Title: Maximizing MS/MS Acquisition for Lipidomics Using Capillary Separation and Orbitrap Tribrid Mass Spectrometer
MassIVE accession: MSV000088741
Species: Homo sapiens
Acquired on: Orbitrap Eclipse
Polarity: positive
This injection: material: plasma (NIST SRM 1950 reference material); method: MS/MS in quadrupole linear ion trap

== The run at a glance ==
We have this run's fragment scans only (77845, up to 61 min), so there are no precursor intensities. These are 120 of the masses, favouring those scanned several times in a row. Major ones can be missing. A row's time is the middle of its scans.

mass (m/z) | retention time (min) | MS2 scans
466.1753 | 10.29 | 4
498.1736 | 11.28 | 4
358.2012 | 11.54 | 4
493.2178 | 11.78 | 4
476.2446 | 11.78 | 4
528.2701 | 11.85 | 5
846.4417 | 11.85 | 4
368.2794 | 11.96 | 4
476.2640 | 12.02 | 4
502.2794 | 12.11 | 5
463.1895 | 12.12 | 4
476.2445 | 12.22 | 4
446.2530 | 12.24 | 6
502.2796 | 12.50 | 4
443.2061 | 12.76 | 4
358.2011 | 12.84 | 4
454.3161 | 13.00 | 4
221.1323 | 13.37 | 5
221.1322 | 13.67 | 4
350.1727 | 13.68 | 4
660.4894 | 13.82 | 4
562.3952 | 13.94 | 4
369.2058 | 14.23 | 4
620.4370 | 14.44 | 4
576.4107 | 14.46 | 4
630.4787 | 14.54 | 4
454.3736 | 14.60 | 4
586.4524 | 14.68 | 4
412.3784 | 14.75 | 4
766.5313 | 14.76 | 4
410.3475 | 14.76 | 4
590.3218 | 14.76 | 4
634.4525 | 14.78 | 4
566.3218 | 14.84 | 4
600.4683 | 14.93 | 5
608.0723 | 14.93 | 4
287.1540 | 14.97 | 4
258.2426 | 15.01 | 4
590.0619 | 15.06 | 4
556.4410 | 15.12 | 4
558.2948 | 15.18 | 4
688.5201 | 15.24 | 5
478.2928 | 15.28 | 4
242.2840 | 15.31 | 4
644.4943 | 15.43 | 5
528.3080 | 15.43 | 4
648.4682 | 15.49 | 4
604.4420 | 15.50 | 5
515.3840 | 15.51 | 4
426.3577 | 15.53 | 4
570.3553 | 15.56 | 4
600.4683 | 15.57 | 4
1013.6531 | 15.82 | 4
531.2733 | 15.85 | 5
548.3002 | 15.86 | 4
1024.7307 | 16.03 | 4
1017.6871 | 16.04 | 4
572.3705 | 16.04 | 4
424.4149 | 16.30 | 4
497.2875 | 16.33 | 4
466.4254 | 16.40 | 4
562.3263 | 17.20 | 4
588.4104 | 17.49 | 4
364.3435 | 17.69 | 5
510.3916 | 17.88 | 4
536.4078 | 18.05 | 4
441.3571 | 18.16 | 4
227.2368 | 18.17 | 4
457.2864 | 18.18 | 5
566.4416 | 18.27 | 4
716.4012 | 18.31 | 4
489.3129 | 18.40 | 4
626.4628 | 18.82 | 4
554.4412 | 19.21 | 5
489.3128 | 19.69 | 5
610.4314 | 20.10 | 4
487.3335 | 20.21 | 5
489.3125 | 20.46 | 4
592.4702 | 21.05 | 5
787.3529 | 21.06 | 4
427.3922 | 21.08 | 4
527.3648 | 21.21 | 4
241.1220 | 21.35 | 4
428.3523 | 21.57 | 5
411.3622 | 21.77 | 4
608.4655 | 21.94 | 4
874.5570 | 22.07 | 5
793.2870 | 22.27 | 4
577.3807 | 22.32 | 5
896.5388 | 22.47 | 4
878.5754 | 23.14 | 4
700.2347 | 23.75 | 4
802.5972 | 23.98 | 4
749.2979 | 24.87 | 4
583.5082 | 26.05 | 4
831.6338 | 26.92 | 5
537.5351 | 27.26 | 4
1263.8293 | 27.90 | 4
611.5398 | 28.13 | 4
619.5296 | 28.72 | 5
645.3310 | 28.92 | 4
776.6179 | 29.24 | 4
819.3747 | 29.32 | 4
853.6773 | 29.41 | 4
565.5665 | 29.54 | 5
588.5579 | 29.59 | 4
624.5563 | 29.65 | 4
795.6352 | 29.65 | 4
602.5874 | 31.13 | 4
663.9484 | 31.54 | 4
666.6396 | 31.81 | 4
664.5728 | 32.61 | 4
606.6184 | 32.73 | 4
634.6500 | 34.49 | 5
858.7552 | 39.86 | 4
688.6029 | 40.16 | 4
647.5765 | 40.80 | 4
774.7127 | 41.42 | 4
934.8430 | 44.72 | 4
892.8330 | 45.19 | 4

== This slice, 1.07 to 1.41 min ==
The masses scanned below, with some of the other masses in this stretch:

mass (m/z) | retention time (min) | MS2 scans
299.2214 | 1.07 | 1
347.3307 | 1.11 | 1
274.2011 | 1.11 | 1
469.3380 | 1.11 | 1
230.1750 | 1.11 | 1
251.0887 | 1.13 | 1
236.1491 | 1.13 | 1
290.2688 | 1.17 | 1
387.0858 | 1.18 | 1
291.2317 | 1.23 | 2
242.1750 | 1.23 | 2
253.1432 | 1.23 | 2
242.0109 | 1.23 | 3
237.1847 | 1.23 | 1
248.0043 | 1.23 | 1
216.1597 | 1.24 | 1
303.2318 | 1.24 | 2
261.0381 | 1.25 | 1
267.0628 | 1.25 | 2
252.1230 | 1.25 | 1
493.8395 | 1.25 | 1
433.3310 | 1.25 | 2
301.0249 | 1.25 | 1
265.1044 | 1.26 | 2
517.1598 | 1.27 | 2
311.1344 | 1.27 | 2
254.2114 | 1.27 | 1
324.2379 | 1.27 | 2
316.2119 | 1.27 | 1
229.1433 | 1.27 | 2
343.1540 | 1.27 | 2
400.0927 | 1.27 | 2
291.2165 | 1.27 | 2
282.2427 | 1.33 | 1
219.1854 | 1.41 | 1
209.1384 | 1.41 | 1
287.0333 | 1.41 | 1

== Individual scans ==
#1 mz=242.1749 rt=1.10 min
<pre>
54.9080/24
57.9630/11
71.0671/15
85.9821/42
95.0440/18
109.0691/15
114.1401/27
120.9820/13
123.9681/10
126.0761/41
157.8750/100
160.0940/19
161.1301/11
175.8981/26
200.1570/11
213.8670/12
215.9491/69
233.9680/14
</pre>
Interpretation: Best ion formula, uncertain: C13H24NO3+. Some main peaks are unassigned, so the spectrum may be mixed.

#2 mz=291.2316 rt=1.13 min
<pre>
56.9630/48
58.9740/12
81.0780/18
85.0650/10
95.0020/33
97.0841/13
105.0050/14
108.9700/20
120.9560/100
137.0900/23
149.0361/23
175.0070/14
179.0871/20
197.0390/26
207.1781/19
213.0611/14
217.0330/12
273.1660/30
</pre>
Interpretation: No formula scored well. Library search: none.

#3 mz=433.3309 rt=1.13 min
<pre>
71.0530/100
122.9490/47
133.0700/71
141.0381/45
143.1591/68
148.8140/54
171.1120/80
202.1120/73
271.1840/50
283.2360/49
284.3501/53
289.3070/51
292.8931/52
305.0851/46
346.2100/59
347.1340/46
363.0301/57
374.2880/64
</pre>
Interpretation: Best ion formula, uncertain: C27H45O4+. Some main peaks are unassigned, so the spectrum may be mixed.

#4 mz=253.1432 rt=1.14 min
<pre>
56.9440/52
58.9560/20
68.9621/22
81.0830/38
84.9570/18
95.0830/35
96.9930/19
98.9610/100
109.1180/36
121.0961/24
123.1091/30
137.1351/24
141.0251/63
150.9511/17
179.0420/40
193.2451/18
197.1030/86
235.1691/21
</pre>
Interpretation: Best ion formula, uncertain: C14H21O4+. Another ion of the same compound would help confirm this. Some main peaks are unassigned, so the spectrum may be mixed.

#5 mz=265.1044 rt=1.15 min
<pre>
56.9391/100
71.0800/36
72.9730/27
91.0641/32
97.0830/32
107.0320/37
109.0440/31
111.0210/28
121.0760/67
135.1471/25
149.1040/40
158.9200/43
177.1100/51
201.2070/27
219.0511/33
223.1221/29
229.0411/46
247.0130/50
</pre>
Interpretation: No formula scored well. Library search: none.

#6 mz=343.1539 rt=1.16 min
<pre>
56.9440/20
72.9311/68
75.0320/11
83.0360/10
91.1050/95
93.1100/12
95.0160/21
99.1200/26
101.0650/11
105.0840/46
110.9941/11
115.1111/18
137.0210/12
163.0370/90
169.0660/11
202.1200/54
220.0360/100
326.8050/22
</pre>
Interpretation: Best ion formula, uncertain: C20H23O5+. Some main peaks are unassigned, so the spectrum may be mixed.

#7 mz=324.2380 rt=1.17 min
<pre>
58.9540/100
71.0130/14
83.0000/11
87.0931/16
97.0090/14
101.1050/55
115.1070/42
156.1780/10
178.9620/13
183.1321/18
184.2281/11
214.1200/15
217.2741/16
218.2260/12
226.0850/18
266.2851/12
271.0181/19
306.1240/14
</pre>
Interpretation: No formula scored well. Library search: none.

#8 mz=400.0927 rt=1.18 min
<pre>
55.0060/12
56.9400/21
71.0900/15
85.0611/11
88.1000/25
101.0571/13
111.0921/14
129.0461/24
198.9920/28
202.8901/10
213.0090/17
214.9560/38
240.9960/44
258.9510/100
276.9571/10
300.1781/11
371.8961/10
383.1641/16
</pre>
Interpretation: No formula scored well. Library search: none.

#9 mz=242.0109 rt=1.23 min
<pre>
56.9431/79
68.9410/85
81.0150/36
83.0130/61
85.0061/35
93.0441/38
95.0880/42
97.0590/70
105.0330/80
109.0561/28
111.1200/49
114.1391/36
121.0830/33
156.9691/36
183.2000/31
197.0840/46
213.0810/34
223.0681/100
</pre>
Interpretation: No formula scored well. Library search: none.

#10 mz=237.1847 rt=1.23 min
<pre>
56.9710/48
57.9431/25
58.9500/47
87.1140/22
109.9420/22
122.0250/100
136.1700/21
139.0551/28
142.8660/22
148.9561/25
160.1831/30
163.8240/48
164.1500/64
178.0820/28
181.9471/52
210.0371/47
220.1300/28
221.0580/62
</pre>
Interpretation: Best ion formula, uncertain: C15H25O2+. Some main peaks are unassigned, so the spectrum may be mixed.

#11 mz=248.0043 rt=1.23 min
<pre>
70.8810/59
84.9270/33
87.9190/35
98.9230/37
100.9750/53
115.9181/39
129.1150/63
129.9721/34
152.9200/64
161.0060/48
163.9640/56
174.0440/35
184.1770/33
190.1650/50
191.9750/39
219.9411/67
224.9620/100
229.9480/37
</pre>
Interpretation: No formula scored well. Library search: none.

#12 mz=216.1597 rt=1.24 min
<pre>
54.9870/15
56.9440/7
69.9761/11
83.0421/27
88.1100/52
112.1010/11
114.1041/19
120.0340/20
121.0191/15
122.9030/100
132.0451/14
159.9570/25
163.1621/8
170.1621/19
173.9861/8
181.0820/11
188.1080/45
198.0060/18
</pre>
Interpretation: Best ion formula, uncertain: C11H22NO3+. Some main peaks are unassigned, so the spectrum may be mixed.

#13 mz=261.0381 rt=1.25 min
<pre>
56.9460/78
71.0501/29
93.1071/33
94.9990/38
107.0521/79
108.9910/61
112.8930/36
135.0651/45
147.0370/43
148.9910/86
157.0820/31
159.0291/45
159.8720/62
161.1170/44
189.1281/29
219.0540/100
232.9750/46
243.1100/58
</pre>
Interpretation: No formula scored well. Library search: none.

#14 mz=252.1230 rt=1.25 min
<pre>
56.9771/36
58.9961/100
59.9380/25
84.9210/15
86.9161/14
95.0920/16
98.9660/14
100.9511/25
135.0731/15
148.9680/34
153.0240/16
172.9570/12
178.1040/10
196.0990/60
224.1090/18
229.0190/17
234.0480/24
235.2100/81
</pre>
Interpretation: Best ion formula, uncertain: C13H18NO4+. Some main peaks are unassigned, so the spectrum may be mixed.

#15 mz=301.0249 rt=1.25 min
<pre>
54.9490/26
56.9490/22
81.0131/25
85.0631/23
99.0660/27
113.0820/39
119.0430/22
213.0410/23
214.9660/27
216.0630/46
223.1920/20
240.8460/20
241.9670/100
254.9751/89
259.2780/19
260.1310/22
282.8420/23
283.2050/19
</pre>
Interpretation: No formula scored well. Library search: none.

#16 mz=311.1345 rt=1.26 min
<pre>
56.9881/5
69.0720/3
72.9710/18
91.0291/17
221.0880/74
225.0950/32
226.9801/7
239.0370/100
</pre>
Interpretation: Likely siloxane background ion. This scan alone may not settle the call. (p = 0.93)

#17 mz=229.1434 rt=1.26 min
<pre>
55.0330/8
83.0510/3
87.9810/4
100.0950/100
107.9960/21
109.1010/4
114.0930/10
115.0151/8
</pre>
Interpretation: Best ion formula, uncertain: C12H21O4+. Another ion of the same compound would help confirm this. Some main peaks are unassigned, so the spectrum may be mixed.

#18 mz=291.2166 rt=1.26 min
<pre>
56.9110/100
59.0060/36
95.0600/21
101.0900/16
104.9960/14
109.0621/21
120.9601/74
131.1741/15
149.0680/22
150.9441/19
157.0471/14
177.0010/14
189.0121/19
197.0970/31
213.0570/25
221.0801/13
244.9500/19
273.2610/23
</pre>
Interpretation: No formula scored well. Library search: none.

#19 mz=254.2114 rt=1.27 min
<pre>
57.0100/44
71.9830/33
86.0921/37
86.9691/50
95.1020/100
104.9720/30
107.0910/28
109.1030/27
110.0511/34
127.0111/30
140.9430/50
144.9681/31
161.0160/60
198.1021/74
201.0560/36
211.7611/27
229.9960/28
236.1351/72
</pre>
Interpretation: Best ion formula, uncertain: C15H28NO2+.

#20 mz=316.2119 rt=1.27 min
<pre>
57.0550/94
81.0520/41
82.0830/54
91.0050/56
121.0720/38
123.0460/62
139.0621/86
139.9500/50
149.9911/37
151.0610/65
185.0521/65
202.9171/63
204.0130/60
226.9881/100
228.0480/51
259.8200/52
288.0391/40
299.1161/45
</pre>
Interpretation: No formula scored well. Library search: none.

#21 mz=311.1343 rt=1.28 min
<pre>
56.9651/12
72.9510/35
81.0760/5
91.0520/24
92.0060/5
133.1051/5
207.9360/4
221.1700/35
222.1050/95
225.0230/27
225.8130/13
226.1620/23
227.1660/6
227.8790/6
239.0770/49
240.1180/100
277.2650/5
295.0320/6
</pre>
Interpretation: Likely siloxane background ion. This scan alone may not settle the call. (p = 0.93)

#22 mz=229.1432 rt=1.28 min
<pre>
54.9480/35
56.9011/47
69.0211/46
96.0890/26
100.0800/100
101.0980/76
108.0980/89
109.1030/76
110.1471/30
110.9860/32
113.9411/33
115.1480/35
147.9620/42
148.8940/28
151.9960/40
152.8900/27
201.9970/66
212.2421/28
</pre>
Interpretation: Best ion formula, uncertain: C12H21O4+. Another ion of the same compound would help confirm this. Some main peaks are unassigned, so the spectrum may be mixed.

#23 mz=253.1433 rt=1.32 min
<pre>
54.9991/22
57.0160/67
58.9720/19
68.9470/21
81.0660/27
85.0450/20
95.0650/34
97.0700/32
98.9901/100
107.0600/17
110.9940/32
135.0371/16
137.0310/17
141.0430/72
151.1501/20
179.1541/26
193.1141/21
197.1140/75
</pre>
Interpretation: No formula scored well. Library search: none.

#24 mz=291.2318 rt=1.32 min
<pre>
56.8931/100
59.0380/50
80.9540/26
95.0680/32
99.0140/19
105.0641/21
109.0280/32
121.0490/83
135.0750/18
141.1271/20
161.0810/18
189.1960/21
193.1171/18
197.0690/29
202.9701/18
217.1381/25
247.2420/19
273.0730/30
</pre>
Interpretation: Best ion formula, uncertain: C19H31O2+. Some main peaks are unassigned, so the spectrum may be mixed.

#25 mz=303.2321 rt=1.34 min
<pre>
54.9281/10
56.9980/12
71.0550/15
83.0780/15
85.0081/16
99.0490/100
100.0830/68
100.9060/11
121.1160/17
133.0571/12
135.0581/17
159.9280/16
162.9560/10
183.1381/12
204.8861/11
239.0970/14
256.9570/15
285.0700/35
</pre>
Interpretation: Best ion formula, uncertain: C20H31O2+. Some main peaks are unassigned, so the spectrum may be mixed.

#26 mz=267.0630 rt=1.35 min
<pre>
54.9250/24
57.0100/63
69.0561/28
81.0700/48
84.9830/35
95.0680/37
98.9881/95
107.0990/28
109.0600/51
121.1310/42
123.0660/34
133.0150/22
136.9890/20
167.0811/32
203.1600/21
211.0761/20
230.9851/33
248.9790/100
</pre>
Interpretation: No formula scored well. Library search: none.

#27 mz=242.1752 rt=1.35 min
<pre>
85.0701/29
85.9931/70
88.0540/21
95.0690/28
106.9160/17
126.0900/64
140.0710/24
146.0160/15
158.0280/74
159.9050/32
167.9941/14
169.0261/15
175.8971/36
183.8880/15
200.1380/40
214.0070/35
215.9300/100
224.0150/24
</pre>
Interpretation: Best ion formula, uncertain: C13H24NO3+. Some main peaks are unassigned, so the spectrum may be mixed.

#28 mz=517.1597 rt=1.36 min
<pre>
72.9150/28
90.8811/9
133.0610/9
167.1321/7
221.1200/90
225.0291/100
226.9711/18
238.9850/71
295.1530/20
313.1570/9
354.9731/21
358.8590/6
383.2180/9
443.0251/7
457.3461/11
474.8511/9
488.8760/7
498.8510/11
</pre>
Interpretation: Tentative formulas, best first: C20H29N4O10S+ 0.09. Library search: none.

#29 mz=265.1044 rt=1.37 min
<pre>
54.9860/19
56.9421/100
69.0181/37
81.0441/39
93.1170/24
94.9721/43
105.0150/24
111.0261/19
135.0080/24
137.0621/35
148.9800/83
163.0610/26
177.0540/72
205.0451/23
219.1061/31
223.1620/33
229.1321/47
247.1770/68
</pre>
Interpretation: No formula scored well. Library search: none.

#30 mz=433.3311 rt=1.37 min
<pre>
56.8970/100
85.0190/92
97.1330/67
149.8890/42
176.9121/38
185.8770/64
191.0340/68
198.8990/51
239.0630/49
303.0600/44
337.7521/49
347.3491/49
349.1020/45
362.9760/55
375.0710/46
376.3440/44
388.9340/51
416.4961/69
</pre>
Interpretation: Best ion formula, uncertain: C27H45O4+. Some main peaks are unassigned, so the spectrum may be mixed.

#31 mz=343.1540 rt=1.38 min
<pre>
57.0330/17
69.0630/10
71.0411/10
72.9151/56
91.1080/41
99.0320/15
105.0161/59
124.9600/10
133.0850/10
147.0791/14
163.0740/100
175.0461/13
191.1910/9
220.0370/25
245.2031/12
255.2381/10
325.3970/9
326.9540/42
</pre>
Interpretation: Likely formula C20H22O5 ([M+H]+, ion C20H23O5+).

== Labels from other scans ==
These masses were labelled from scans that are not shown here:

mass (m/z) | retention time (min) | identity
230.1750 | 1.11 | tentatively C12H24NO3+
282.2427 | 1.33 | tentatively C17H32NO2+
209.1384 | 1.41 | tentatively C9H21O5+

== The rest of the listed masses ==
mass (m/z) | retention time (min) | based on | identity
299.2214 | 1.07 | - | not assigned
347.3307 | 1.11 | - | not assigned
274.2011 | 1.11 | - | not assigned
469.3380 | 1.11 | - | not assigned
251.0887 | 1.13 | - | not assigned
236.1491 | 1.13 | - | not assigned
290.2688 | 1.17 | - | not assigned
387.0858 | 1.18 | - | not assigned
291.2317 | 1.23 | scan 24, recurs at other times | tentatively C19H31O2+ (the spectrum may be mixed) (perhaps background, or a peak's tail)
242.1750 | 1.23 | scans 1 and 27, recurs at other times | tentatively C13H24NO3+ (the spectrum may be mixed) (perhaps background, or a peak's tail)
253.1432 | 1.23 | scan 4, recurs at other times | tentatively C14H21O4+ (the spectrum may be mixed) (perhaps background, or a peak's tail)
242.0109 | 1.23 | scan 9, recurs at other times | not assigned (perhaps background, or a peak's tail)
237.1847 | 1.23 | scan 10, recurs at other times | tentatively C15H25O2+ (the spectrum may be mixed) (perhaps background, or a peak's tail)
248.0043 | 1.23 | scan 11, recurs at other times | not assigned (perhaps background, or a peak's tail)
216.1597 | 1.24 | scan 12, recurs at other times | tentatively C11H22NO3+ (the spectrum may be mixed) (perhaps background, or a peak's tail)
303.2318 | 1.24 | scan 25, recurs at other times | tentatively C20H31O2+ (the spectrum may be mixed) (perhaps background, or a peak's tail)
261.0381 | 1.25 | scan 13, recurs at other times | not assigned (perhaps background, or a peak's tail)
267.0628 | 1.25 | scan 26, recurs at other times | not assigned (perhaps background, or a peak's tail)
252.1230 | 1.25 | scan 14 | tentatively C13H18NO4+ (the spectrum may be mixed)
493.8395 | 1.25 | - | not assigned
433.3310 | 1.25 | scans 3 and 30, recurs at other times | tentatively C27H45O4+ (the spectrum may be mixed) (perhaps background, or a peak's tail)
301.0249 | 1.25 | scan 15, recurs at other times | not assigned (perhaps background, or a peak's tail)
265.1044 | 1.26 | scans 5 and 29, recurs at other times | not assigned (perhaps background, or a peak's tail)
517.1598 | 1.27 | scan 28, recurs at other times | not assigned (perhaps background, or a peak's tail)
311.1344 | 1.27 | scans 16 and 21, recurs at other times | probably a siloxane background ion (perhaps background, or a peak's tail)
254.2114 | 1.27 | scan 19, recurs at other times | tentatively C15H28NO2+ (perhaps background, or a peak's tail)
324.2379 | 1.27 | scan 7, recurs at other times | not assigned (perhaps background, or a peak's tail)
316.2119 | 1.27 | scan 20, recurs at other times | not assigned (perhaps background, or a peak's tail)
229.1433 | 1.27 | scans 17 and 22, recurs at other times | tentatively C12H21O4+ (the spectrum may be mixed) (perhaps background, or a peak's tail)
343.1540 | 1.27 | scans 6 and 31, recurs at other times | probably C20H22O5 [M+H]+ (perhaps background, or a peak's tail)
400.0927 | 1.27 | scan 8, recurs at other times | not assigned (perhaps background, or a peak's tail)
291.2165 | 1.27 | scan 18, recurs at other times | not assigned (perhaps background, or a peak's tail)
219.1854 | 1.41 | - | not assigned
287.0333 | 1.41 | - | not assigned